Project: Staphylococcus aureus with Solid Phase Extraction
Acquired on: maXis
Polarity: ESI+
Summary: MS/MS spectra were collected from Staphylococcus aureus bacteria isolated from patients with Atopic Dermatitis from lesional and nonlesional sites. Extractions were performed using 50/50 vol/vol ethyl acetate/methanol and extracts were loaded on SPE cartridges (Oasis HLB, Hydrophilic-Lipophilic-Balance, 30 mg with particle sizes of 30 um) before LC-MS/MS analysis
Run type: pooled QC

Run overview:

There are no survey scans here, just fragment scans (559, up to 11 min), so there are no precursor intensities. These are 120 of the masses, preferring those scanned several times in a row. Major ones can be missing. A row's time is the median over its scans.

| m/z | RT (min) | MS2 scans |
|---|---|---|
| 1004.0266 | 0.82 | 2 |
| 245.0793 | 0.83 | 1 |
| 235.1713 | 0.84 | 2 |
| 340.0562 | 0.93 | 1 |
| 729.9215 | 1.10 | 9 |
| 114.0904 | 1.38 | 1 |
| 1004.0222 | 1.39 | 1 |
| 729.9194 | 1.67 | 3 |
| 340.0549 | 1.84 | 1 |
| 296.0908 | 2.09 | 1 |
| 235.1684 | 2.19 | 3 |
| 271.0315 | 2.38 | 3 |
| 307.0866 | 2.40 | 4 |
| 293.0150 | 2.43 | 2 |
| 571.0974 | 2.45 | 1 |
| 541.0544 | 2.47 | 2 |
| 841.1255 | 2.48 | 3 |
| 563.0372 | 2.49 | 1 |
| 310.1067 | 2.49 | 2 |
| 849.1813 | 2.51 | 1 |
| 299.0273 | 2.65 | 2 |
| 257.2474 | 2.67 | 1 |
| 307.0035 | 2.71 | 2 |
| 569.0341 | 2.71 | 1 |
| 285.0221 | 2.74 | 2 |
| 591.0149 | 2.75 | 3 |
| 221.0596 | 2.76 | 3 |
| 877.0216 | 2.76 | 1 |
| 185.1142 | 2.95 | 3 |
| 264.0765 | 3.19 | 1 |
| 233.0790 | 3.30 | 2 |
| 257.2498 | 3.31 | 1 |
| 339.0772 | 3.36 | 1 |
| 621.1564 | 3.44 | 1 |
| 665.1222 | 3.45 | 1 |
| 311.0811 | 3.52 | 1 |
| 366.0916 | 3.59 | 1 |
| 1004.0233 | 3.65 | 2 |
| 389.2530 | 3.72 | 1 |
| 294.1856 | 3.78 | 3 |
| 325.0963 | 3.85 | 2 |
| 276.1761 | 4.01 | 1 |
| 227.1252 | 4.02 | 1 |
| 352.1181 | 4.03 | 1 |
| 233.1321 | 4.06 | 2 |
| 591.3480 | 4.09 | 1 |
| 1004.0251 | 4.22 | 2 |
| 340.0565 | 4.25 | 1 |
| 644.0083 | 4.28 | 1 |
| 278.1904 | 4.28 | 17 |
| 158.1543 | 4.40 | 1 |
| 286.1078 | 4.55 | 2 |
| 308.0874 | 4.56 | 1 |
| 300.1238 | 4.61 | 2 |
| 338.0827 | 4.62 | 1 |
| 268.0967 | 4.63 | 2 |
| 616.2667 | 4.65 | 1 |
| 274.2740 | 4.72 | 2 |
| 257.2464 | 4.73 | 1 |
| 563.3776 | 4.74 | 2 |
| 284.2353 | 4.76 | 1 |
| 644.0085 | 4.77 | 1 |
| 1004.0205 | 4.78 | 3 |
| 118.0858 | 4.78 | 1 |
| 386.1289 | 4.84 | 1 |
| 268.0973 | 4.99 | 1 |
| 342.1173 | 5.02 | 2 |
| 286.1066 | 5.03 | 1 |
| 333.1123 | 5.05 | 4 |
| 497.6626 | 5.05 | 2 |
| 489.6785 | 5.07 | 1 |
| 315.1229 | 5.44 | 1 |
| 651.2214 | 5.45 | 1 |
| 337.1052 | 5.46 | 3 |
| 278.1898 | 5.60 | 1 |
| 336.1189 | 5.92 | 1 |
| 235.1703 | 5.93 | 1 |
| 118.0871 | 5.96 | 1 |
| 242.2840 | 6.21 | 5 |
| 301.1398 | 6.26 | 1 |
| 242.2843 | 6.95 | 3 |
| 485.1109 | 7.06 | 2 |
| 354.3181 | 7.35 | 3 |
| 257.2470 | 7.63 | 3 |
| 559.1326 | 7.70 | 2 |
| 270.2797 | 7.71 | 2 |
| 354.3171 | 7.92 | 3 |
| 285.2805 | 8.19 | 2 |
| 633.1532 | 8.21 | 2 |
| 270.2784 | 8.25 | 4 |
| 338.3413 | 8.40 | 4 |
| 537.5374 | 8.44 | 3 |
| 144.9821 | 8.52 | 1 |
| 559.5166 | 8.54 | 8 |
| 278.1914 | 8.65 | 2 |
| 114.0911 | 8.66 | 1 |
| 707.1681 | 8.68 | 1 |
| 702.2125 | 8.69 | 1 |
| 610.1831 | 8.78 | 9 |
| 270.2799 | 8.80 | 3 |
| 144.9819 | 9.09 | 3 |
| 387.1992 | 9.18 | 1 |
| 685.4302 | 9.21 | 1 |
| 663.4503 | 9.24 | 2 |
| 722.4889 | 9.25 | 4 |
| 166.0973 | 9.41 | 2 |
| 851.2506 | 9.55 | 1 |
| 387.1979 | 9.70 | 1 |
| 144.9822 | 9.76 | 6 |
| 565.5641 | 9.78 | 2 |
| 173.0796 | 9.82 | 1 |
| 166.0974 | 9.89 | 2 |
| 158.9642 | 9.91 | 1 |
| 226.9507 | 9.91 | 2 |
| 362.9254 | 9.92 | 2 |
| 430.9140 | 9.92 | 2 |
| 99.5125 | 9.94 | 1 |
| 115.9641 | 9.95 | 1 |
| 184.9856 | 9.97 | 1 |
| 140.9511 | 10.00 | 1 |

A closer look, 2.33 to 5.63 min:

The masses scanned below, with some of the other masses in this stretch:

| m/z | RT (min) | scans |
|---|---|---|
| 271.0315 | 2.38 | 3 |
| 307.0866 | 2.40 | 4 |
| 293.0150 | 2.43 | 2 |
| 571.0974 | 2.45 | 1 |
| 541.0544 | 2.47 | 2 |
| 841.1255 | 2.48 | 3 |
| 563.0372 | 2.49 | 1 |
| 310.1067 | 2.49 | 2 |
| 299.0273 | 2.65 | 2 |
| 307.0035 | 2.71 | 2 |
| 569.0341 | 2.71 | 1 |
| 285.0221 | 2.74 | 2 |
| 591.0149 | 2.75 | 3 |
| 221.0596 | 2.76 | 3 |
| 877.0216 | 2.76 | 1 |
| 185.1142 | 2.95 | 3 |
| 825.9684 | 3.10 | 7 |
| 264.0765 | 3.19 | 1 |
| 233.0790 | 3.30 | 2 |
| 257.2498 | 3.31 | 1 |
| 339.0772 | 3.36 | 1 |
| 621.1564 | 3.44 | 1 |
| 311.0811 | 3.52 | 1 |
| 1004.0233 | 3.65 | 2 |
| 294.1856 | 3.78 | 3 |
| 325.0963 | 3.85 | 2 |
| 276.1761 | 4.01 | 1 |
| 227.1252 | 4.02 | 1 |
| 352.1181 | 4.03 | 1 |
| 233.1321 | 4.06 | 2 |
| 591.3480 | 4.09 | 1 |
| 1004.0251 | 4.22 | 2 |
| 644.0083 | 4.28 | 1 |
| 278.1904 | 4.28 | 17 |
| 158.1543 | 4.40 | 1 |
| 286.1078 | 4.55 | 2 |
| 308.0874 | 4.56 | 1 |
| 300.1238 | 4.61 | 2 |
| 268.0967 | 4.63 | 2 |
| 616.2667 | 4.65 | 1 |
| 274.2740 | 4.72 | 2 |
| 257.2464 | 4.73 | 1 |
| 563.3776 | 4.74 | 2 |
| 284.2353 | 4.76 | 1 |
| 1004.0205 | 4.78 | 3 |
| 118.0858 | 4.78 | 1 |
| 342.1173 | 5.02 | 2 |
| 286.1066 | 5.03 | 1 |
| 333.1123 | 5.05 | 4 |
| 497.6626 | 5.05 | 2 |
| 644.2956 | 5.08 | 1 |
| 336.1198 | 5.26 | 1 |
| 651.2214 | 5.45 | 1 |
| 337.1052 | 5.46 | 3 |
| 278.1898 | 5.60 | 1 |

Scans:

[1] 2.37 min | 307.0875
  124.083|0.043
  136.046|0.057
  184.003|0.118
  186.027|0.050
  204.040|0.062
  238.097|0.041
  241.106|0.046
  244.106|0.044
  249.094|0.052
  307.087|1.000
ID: [M+H]+ of C13H14N4O3S; a weak lead is Cc1cc(C)nc(NS(=O)(=O)c2ccc(NC=O)cc2)n1 or something close to it. This scan alone may not settle the call. Confidence 0.51.
Possible structures for C13H14N4O3S [M+H]+ (probability): Cc1cc(C)nc(NS(=O)(=O)c2ccc(NC=O)cc2)n1, p=0.37; formylsulfamethin, Cc1cc(NS(=O)(=O)c2ccc(NC=O)cc2)nc(C)n1, p=0.09; C=Nc1ccc(S(=O)(=O)Nc2nc(C)cc(C)n2)cc1O (in silico), p=0.03; not listed, p=0.51
Peak assignments: m/z 204.040 C9H6N3O3+ loss of C4H9NS; m/z 241.106 C13H13N4O+ loss of H2O2S; m/z 244.106 C13H14N3O2+ loss of HNOS; m/z 307.087 C13H15N4O3S+ precursor

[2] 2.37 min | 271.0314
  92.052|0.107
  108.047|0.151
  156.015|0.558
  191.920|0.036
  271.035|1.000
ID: Tentative formulas, best first: C9H11N4O2S2+ 0.35.

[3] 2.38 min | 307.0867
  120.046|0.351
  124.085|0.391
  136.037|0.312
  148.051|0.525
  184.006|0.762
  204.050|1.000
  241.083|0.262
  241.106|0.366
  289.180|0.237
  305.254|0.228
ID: Ion formula probably C13H15N4O3S+. Confidence 0.61.
Possible structures for C13H14N4O3S [M+H]+ (probability): C=Nc1ccc(S(=O)(=O)Nc2nc(C)cc(C)n2)cc1O (in silico), p=0.12; formylsulfamethin, Cc1cc(NS(=O)(=O)c2ccc(NC=O)cc2)nc(C)n1, p=0.04; Cc1cc(C)nc(NS(=O)(=O)c2ccc(NC=O)cc2)n1, p=0.03; not listed, p=0.81
Peak assignments: m/z 120.046 C4H10NOS+ loss of C9H5N3O2; m/z 124.085 C6H10N3+ loss of C7H5NO3S; m/z 148.051 C7H6N3O+ loss of C6H9NO2S; m/z 184.006 C7H6NO3S+ loss of C6H9N3; m/z 241.106 C13H13N4O+ loss of H2O2S

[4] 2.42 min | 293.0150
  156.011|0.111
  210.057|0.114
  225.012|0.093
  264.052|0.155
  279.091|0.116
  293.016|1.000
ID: Ion formula probably C9H10N4NaO2S2+. Another ion of the same compound would help confirm this. Confidence 0.68.
Peak assignments: m/z 156.011 C6H6NO2S+ loss of C3H4N3NaS; m/z 293.016 C9H10N4NaO2S2+ precursor

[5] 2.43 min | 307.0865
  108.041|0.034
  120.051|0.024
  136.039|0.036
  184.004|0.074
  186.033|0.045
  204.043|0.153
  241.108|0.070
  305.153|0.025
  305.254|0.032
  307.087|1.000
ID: Ion C13H15N4O3S+, likely [M+H]+ of C13H14N4O3S; structure open. This scan alone may not settle the call. Confidence 0.90.
Possible structures for C13H14N4O3S [M+H]+ (probability): Cc1cc(C)nc(NS(=O)(=O)c2ccc(NC=O)cc2)n1, p=0.37; formylsulfamethin, Cc1cc(NS(=O)(=O)c2ccc(NC=O)cc2)nc(C)n1, p=0.09; C=Nc1ccc(S(=O)(=O)Nc2nc(C)cc(C)n2)cc1O (in silico), p=0.03; not listed, p=0.51
Peak assignments: m/z 136.039 C7H6NO2+ loss of C6H9N3OS; m/z 186.033 C6H8N3O2S+ loss of C7H7NO; m/z 204.043 C6H10N3O3S+ loss of C7H5N; m/z 241.108 C13H13N4O+ loss of H2O2S; m/z 307.087 C13H15N4O3S+ precursor

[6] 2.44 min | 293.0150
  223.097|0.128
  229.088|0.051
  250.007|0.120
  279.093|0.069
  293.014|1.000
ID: Ion formula C9H10N4NaO2S2+; adduct and structure open. Another ion of the same compound would help confirm this.

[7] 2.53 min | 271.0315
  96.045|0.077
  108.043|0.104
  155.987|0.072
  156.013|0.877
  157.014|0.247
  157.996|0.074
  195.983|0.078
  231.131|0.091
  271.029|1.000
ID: [M+H]+ of C9H10N4O2S2, probably sulfamethizole, Cc1nnc(NS(=O)(=O)c2ccc(N)cc2)s1.

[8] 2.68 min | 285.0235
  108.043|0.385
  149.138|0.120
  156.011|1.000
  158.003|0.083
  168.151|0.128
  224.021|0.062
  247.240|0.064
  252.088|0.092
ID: [M+H]+ of C10H9ClN4O2S; a weak lead is Sulfachloropyridazine, Nc1ccc(S(=O)(=O)Nc2ccc(Cl)nn2)cc1 or something close to it. This scan alone may not settle the call. Confidence 0.62.
Possible structures for C10H9ClN4O2S [M+H]+ (probability): Sulfachloropyridazine, Nc1ccc(S(=O)(=O)Nc2ccc(Cl)nn2)cc1, p=0.24; Sulfaclozine, Nc1ccc(S(=O)(=O)Nc2cncc(Cl)n2)cc1, p=0.11; not listed, p=0.65
Peak assignments: m/z 108.043 C6H6NO+ loss of C4H4ClN3OS; m/z 156.011 C6H6NO2S+ loss of C4H4ClN3; m/z 224.021 C9H7ClN3O2+ loss of CH3NS

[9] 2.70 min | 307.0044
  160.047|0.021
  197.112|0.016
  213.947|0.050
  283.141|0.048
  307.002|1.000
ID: Comes out with scan 8, and together they fit one molecule, C10H9ClN4O2S, as [M+H]+ there and [M+Na]+ here. [M+Na]+ of C10H9ClN4O2S; a weak lead is Sulfachloropyridazine, Nc1ccc(S(=O)(=O)Nc2ccc(Cl)nn2)cc1 or something close to it. Another ion of the same compound would help confirm this. Confidence 0.66.
Peak assignments: m/z 160.047 C6H7N3NaO+ loss of C4H2ClNOS; m/z 307.002 C10H9ClN4NaO2S+ precursor

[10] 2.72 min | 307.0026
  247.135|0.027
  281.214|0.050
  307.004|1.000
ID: Appears at about the same time as scan 8, and together they fit one molecule, C10H9ClN4O2S, as [M+H]+ there and [M+Na]+ here. So this ion is probably C10H9ClN4NaO2S+.

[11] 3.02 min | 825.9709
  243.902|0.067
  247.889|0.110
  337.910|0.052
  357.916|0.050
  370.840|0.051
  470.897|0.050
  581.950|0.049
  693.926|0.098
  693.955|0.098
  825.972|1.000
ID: Neutral losses: C5H8O4 to 693.926.

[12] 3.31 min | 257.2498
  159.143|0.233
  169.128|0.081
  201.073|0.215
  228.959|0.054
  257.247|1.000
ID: Ion formula probably C16H33O2+. This scan alone may not settle the call.

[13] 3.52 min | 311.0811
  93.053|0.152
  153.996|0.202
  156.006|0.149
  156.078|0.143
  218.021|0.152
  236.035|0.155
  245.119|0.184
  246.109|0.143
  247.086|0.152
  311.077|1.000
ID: [M+H]+ of C12H14N4O4S; a weak lead is Sulfadimethoxine, COc1cc(NS(=O)(=O)c2ccc(N)cc2)nc(OC)n1 or something close to it. Confidence 0.58.
Possible structures for C12H14N4O4S [M+H]+ (probability): Sulfadimethoxine, COc1cc(NS(=O)(=O)c2ccc(N)cc2)nc(OC)n1, p=0.34; Sulfadoxine, COc1ncnc(NS(=O)(=O)c2ccc(N)cc2)c1OC, p=0.11; sulphamoprine, COc1cc(OC)nc(NS(=O)(=O)c2ccc(N)cc2)n1, p=0.04; not listed, p=0.51
Peak assignments: m/z 93.053 C3H9O3+; m/z 153.996 C6H4NO2S+ loss of C6H11N3O2; m/z 236.035 C11H10NO3S+ loss of CH5N3O; m/z 311.077 C12H15N4O4S+ precursor

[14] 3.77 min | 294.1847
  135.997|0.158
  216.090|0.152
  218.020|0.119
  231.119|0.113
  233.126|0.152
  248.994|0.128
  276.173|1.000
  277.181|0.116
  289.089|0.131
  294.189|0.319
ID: Ion formula probably C20H24NO+. This scan alone may not settle the call. Confidence 0.70.
Possible structures for C20H23NO [M+H]+ (probability): E-10-Hydroxyamitriptyline, CN(C)CCC=C1c2ccccc2CC(O)c2ccccc21, p=0.29; not listed, p=0.71
Peak assignments: m/z 231.119 C18H15+; m/z 276.173 C20H22N+ loss of H2O

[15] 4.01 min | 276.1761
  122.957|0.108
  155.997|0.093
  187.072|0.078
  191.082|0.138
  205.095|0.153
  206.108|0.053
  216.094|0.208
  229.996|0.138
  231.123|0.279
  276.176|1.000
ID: Ion formula probably C20H22N+.

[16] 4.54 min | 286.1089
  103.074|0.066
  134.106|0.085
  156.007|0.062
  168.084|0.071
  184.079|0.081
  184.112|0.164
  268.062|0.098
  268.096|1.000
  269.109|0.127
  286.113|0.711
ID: Neutral losses: H2O to 268.096. Tentative formulas, best first: C13H20NO4S+ 0.47.

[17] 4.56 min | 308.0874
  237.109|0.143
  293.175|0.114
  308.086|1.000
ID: Ion formula C16H15NNaO4+; adduct and structure open. Another ion of the same compound would help confirm this.

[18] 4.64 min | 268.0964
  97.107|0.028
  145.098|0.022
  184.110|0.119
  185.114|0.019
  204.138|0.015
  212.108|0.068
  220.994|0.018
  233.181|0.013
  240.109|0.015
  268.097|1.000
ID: Ion formula probably C16H14NO3+. Confidence 0.66.
Possible structures for C16H15NO4 [M+H-H2O]+ (probability): Coumarin 343, O=C(O)c1cc2cc3c4c(c2oc1=O)CCCN4CCC3, p=0.50; not listed, p=0.50
Peak assignments: m/z 184.110 C13H14N+ loss of C3O3; m/z 212.108 C14H14NO+ loss of C2O2; m/z 268.097 C16H14NO3+ precursor

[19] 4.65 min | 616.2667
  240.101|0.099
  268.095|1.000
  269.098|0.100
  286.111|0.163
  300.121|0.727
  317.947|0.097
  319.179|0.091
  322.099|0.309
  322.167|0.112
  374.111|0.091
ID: Ion C34H38N3O8+, likely [2M+NH4]+ of C17H17NO4; structure open. Another ion of the same compound would help confirm this. Confidence 0.87.
Peak assignments: m/z 240.101 C15H14NO2+; m/z 319.179 C21H23N2O+; m/z 374.111 C21H16N3O4+

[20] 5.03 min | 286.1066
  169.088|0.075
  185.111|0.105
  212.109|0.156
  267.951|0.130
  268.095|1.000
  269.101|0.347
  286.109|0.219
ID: [M+H]+ of C16H15NO4; a weak lead is Coumarin 343, O=C(O)c1cc2cc3c4c(c2oc1=O)CCCN4CCC3 or something close to it. Confidence 0.53. Likely class: Coumarins and derivatives.
Possible structures for C16H15NO4 [M+H]+ (probability): Coumarin 343, O=C(O)c1cc2cc3c4c(c2oc1=O)CCCN4CCC3, p=0.48; not listed, p=0.52
Peak assignments: m/z 268.095 C16H14NO3+ loss of H2O; m/z 286.109 C16H16NO4+ precursor

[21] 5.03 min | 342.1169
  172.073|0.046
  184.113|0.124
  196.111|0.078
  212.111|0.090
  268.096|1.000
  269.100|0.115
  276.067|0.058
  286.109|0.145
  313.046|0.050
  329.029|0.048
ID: Tentative formulas, best first: C15H20NO8+ 0.43.

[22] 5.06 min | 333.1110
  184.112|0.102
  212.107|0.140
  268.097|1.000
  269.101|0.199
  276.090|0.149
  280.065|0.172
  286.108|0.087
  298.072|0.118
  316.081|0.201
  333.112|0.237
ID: Reads as metal adduct ion. Confidence 0.62.

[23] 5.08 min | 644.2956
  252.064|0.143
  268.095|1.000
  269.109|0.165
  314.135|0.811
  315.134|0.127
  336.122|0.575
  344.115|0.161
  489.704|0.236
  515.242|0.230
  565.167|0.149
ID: [2M+NH4]+ of C18H19NO4; best candidate, uncertain: Coumarin 314, CCOC(=O)c1cc2cc3c4c(c2oc1=O)CCCN4CCC3. Another ion of the same compound would help confirm this. Confidence 0.60.
Peak assignments: m/z 252.064 C15H10NO3+; m/z 268.095 C16H14NO3+; m/z 336.122 C20H18NO4+

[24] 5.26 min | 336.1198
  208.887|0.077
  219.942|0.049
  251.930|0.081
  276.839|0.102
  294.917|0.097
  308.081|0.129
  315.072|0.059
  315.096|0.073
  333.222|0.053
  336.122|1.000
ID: Ion formula probably C18H19NNaO4+. Another ion of the same compound would help confirm this.

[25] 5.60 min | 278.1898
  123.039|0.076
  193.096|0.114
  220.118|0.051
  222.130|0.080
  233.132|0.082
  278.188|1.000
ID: Ion formula probably C20H24N+.

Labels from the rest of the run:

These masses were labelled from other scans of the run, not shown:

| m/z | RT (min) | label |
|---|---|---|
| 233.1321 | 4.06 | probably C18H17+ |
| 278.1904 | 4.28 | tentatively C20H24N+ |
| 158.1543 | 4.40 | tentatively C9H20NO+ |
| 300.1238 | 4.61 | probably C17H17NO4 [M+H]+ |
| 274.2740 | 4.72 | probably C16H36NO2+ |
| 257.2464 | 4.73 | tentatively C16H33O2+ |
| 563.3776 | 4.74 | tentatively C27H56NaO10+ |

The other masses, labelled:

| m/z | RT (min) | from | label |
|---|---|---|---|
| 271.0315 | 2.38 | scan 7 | likely sulfamethizole, C9H10N4O2S2 [M+H]+, often an added standard |
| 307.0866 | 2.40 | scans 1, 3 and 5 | tentatively Cc1cc(C)nc(NS(=O)(=O)c2ccc(NC=O)cc2)n1 or an isomer, C13H14N4O3S [M+H]+ |
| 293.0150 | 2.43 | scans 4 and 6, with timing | probably [M+Na]+ of the molecule that gives 271.0315 (likely sulfamethizole), often an added standard |
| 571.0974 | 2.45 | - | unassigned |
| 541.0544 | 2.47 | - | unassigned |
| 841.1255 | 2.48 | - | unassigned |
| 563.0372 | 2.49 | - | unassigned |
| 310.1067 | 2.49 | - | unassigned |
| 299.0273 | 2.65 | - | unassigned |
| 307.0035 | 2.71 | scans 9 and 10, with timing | probably [M+Na]+ of the molecule that gives 285.0221 (tentatively Sulfachloropyridazine or an isomer), often an added standard |
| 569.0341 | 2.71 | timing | probably [2M+H]+ of the molecule that gives 285.0221 (tentatively Sulfachloropyridazine or an isomer), often an added standard |
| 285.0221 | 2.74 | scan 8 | tentatively Sulfachloropyridazine or an isomer, C10H9ClN4O2S [M+H]+, often an added standard |
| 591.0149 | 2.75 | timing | probably [2M+Na]+ of the molecule that gives 285.0221 (tentatively Sulfachloropyridazine or an isomer), often an added standard |
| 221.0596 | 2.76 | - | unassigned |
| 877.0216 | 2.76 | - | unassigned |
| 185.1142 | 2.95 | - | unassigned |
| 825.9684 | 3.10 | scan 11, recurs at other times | unassigned (perhaps background, or a peak's tail) |
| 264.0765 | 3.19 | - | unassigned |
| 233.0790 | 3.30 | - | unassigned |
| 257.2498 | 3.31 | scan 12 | tentatively C16H33O2+ |
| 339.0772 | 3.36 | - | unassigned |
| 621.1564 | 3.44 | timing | probably [2M+H]+ of the molecule that gives 311.0811 (tentatively Sulfadimethoxine or an isomer), often an added standard |
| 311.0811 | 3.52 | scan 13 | tentatively Sulfadimethoxine or an isomer, C12H14N4O4S [M+H]+, often an added standard |
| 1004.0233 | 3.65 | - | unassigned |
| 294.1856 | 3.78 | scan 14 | tentatively C20H24NO+ |
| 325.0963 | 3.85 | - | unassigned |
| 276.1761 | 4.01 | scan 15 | tentatively C20H22N+ |
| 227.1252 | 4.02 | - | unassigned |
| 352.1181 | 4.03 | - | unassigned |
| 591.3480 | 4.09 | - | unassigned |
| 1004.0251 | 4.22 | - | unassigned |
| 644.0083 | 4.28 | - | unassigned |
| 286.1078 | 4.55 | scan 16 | unassigned |
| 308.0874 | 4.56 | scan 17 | probably C16H15NNaO4+ |
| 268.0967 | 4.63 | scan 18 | tentatively C16H14NO3+ |
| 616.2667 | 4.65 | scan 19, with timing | probably [2M+NH4]+ of the molecule that gives 300.1238 (C17H17NO4) |
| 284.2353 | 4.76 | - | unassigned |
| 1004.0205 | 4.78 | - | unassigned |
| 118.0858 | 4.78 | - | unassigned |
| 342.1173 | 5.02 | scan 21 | unassigned |
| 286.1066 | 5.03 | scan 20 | tentatively Coumarin 343 or an isomer, C16H15NO4 [M+H]+, usually a lab contaminant |
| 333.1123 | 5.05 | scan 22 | probably a metal adduct ion |
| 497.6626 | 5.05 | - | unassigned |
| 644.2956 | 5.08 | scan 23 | tentatively Coumarin 314, C18H19NO4 [2M+NH4]+, usually a lab contaminant |
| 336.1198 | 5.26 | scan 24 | tentatively C18H19NNaO4+ |
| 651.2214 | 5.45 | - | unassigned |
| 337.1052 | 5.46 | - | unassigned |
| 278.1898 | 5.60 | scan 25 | tentatively C20H24N+ |

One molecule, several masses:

- At 2.38 min, 2 masses probably come from one molecule, likely sulfamethizole (C9H10N4O2S2), often an added standard: 271.0315 [M+H]+ and 293.0150 [M+Na]+.
- At 2.74 min, 4 masses probably come from one molecule, tentatively Sulfachloropyridazine or an isomer (C10H9ClN4O2S), often an added standard: 285.0221 [M+H]+, 307.0035 [M+Na]+, 569.0341 [2M+H]+ and 591.0149 [2M+Na]+.
- At 3.52 min, 2 masses probably come from one molecule, tentatively Sulfadimethoxine or an isomer (C12H14N4O4S), often an added standard: 311.0811 [M+H]+ and 621.1564 [2M+H]+.
- At 4.61 min, 2 masses probably come from one molecule, C17H17NO4: 300.1238 [M+H]+ and 616.2667 [2M+NH4]+.